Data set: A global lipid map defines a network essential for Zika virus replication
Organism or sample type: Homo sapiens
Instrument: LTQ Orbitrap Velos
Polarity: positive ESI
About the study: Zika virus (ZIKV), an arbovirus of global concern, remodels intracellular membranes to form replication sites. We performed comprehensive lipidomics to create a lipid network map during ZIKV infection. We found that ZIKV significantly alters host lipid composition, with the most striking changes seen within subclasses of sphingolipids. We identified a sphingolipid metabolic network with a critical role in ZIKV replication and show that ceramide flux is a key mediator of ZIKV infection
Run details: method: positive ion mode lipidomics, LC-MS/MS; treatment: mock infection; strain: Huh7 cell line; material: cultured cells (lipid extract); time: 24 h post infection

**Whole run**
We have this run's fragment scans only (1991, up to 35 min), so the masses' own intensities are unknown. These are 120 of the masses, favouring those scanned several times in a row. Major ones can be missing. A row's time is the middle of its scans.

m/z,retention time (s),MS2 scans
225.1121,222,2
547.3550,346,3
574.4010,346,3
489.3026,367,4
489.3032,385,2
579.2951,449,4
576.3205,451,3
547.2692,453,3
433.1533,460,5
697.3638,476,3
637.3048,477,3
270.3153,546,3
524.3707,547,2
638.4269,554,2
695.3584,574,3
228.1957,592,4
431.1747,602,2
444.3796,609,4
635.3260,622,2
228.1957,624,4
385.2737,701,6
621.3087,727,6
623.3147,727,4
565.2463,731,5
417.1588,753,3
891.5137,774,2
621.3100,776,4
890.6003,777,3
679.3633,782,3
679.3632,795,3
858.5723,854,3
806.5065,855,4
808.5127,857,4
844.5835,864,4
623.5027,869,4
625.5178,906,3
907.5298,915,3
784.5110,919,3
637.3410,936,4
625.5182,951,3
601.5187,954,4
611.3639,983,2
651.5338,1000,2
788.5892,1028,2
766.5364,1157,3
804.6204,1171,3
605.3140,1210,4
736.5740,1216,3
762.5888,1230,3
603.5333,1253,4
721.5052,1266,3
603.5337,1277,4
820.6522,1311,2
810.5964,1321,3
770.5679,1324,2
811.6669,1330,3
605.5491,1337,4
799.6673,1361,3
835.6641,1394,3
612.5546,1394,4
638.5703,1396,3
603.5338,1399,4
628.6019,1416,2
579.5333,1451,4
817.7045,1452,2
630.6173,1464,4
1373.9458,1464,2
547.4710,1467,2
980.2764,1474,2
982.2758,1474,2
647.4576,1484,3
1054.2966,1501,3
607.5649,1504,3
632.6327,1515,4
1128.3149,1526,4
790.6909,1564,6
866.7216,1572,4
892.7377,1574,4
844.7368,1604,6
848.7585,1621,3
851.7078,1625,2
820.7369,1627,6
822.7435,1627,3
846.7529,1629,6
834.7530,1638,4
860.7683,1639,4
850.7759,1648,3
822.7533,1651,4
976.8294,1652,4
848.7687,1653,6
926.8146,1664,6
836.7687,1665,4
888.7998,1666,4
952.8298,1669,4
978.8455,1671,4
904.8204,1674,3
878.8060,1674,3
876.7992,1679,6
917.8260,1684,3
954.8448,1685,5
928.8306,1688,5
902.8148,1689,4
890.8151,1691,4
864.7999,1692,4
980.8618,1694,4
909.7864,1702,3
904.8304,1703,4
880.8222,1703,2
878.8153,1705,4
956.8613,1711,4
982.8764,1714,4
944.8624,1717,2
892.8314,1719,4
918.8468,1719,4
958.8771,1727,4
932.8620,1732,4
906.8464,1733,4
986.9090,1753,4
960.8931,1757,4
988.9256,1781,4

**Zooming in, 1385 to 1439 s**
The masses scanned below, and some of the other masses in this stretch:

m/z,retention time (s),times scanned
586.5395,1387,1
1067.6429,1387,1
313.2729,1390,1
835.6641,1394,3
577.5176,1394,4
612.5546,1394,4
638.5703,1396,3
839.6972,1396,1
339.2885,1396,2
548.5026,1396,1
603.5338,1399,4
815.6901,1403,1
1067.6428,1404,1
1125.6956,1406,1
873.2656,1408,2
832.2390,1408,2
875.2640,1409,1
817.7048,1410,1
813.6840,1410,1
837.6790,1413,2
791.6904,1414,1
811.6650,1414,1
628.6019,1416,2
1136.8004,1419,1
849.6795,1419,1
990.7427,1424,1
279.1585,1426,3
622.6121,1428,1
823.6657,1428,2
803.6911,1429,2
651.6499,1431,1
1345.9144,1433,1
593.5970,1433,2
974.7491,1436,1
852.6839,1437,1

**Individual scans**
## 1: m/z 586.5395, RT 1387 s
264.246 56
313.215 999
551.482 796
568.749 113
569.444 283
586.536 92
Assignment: Ion formula probably C35H72NO5+. Some main peaks are unassigned, so the spectrum may be mixed.

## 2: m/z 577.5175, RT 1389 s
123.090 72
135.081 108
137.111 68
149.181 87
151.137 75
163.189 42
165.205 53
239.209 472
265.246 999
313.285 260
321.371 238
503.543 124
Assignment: Ion formula C37H69O4+; adduct and structure open. This scan alone may not settle the call.

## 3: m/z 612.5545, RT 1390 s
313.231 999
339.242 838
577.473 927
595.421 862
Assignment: Ion formula probably C37H74NO5+. Some main peaks are unassigned, so the spectrum may be mixed.

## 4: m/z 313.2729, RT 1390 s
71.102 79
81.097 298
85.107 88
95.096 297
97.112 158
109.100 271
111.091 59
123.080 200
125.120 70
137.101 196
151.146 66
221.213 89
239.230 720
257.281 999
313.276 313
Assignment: Ion formula probably C19H37O3+. This scan alone may not settle the call.

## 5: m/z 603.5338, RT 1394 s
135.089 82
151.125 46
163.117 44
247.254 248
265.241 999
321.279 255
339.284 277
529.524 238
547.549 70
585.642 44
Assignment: Ion formula probably C39H71O4+.

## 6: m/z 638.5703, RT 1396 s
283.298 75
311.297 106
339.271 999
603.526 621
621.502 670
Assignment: Ion formula probably C39H76NO5+.

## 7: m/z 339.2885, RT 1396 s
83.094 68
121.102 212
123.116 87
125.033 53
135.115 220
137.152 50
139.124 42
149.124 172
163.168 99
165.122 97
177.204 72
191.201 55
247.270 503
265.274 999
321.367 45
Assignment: Ion formula C21H39O3+; adduct and structure open. This scan alone may not settle the call.

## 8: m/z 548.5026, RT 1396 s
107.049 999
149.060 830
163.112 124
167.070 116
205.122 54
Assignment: [M+NH4]+ of C35H62O3; probably Irganox 1076, CCCCCCCCCCCCCCCCCCOC(=O)CCc1cc(C(C)(C)C)c(O)c(C(C)(C)C)c1 or a near isomer. Likely class: Fatty Acyls.
Annotated peaks:
- 205.122 = C13H17O2+
- 167.070 = C9H11O3+
- 163.112 = C11H15O+
- 149.060 = C9H9O2+
- 107.049 = C7H7O+

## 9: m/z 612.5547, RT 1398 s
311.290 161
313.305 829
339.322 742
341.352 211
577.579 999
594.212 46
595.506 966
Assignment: Ion formula C37H74NO5+; adduct and structure open. This scan alone may not settle the call. Some main peaks are unassigned, so the spectrum may be mixed.

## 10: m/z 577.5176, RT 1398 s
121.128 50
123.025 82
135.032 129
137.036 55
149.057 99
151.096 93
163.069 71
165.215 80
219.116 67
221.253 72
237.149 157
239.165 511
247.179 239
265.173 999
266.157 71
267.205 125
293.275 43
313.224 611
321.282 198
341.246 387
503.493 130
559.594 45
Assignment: Ion formula C37H69O4+; adduct and structure open. This scan alone may not settle the call.

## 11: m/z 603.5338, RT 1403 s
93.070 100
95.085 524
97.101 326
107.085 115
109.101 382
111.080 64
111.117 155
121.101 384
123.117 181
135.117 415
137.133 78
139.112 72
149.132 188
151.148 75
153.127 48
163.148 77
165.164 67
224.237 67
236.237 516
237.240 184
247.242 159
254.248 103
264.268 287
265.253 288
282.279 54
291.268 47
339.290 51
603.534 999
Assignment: C39H71O4+; most likely C39H72O5 as [M+H-H2O]+. No structure assigned. Likely class: Glycerolipids.
Annotated peaks:
- 603.534 = C39H71O4+ precursor
- 339.290 = C21H39O3+
- 291.268 = C20H35O+
- 265.253 = C18H33O+
- 247.242 = C18H31+
- 165.164 = C12H21+
- 163.148 = C12H19+
- 153.127 = C10H17O+
- 151.148 = C11H19+
- 149.132 = C11H17+
- 139.112 = C9H15O+
- 137.133 = C10H17+
- 135.117 = C10H15+
- 123.117 = C9H15+
- 121.101 = C9H13+
- 111.117 = C8H15+
- 111.080 = C7H11O+
- 109.101 = C8H13+
- 107.085 = C8H11+
- 97.101 = C7H13+
- 95.085 = C7H11+
- 93.070 = C7H9+

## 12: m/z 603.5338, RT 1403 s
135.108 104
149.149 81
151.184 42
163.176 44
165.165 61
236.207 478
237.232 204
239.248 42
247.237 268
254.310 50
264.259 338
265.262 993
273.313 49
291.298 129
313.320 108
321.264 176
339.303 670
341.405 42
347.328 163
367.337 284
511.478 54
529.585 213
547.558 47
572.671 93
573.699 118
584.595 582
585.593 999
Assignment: Ion formula probably C39H71O4+. This scan alone may not settle the call. Some main peaks are unassigned, so the spectrum may be mixed.

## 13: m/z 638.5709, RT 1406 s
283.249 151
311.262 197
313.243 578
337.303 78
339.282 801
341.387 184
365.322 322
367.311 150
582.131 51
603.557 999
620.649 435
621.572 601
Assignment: Ion formula probably C39H76NO5+.

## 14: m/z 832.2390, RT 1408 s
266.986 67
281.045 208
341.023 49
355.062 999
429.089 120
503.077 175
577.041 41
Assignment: Likely siloxane background ion. This scan alone may not settle the call.

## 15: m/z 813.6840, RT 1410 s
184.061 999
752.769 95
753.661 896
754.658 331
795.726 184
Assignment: Ion formula probably C47H94N2O6P+.
Annotated peaks:
- 753.661 = C45H90N2O4P+ loss of C2H4O2

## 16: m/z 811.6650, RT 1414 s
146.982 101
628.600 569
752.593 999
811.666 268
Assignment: Probably SM 40:0;O2, C45H93N2O6P, as [M+Na]+.
Annotated peaks:
- 811.666 = C45H93N2NaO6P+ precursor
- 752.593 = C42H84NNaO6P+ loss of C3H9N
- 628.600 = C40H79NNaO2+
- 146.982 = C2H5NaO4P+

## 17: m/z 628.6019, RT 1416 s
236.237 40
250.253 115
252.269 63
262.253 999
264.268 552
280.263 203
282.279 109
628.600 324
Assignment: Ion formula C42H78NO2+; adduct and structure open. Likely class: Sphingolipids.
Annotated peaks:
- 628.600 = C42H78NO2+ precursor
- 282.279 = C18H36NO+
- 280.263 = C18H34NO+
- 264.268 = C18H34N+
- 262.253 = C18H32N+
- 252.269 = C17H34N+
- 250.253 = C17H32N+
- 236.237 = C16H30N+

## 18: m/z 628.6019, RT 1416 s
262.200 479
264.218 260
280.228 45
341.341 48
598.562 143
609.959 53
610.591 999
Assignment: Ion formula probably C42H78NO2+.
Annotated peaks:
- 610.591 = C42H76NO+ loss of H2O
- 341.341 = C22H45O2+

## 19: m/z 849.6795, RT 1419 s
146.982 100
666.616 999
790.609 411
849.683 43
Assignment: Lipid SM 43:2;O2 (C48H95N2O6P, [M+Na]+); chains and positions are not fixed.
Annotated peaks:
- 849.683 = C48H95N2NaO6P+ precursor
- 790.609 = C45H86NNaO6P+ loss of C3H9N
- 146.982 = C2H5NaO4P+

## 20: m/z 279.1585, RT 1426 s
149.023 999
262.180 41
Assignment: C16H23O4+; most likely C16H22O4 as [M+H]+. No structure assigned. Likely class: Benzene and substituted derivatives.
Chance of each structure for C16H22O4 [M+H]+:
- Dibutyl phthalate, CCCCOC(=O)c1ccccc1C(=O)OCCCC (0.27)
- Diisobutyl phthalate, CC(C)COC(=O)c1ccccc1C(=O)OCC(C)C (0.08)
- Octyl hydrogen phthalate, CCCCCCCCOC(=O)c1ccccc1C(=O)O (0.07)
- not listed (0.58)
Annotated peaks:
- 149.023 = C8H5O3+

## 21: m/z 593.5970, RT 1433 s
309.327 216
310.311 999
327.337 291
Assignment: [M+H]+ of C38H76N2O2; probably CCCCCCCCCCCCCCCCCC(=O)NCCNC(=O)CCCCCCCCCCCCCCCCC or a near isomer. Likely class: Fatty Acyls.
Annotated peaks:
- 327.337 = C20H43N2O+
- 310.311 = C20H40NO+
- 309.327 = C20H41N2+

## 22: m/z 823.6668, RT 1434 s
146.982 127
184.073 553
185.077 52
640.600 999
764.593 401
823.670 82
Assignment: Probably SM 41:1;O2, C46H93N2O6P, as [M+Na]+.
Annotated peaks:
- 823.670 = C46H93N2NaO6P+ precursor
- 764.593 = C43H84NNaO6P+ loss of C3H9N
- 146.982 = C2H5NaO4P+

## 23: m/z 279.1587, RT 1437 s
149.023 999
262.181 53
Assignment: C16H23O4+; most likely C16H22O4 as [M+H]+. No structure assigned. Likely class: Benzene and substituted derivatives.
Annotated peaks:
- 149.023 = C8H5O3+

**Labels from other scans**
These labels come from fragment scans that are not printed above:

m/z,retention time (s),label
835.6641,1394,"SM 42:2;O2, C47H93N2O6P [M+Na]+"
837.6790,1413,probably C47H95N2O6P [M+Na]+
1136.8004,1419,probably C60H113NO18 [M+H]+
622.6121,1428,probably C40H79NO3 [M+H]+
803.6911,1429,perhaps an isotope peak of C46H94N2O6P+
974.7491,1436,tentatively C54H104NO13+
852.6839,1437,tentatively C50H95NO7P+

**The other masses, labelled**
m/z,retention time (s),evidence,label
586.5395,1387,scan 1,tentatively C35H72NO5+ (the spectrum may be mixed)
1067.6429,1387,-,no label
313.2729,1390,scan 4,tentatively C19H37O3+
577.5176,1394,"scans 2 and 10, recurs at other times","probably C37H69O4+ (perhaps background, or a peak's tail)"
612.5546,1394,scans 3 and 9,tentatively C37H74NO5+ (the spectrum may be mixed)
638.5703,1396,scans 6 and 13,tentatively C39H76NO5+
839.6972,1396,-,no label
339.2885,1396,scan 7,probably C21H39O3+
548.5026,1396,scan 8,"likely Irganox 1076 or an isomer, C35H62O3 [M+NH4]+, usually a lab contaminant"
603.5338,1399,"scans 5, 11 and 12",probably C39H72O5 [M+H-H2O]+
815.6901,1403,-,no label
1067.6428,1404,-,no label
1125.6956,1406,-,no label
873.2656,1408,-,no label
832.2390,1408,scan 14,probably a siloxane background ion
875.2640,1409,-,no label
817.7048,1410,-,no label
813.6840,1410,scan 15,tentatively C47H94N2O6P+
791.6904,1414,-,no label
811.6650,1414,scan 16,"likely SM 40:0;O2, C45H93N2O6P [M+Na]+"
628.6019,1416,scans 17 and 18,C42H78NO2+
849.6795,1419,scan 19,"SM 43:2;O2, C48H95N2O6P [M+Na]+"
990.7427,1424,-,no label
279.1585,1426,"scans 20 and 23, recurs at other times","probably C16H22O4 [M+H]+ (perhaps background, or a peak's tail)"
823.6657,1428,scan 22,"likely SM 41:1;O2, C46H93N2O6P [M+Na]+"
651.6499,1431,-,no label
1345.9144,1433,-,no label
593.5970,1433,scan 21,"likely CCCCCCCCCCCCCCCCCC(=O)NCCNC(=O)CCCCCCCCCCCCCCCCC or an isomer, C38H76N2O2 [M+H]+, usually a lab contaminant"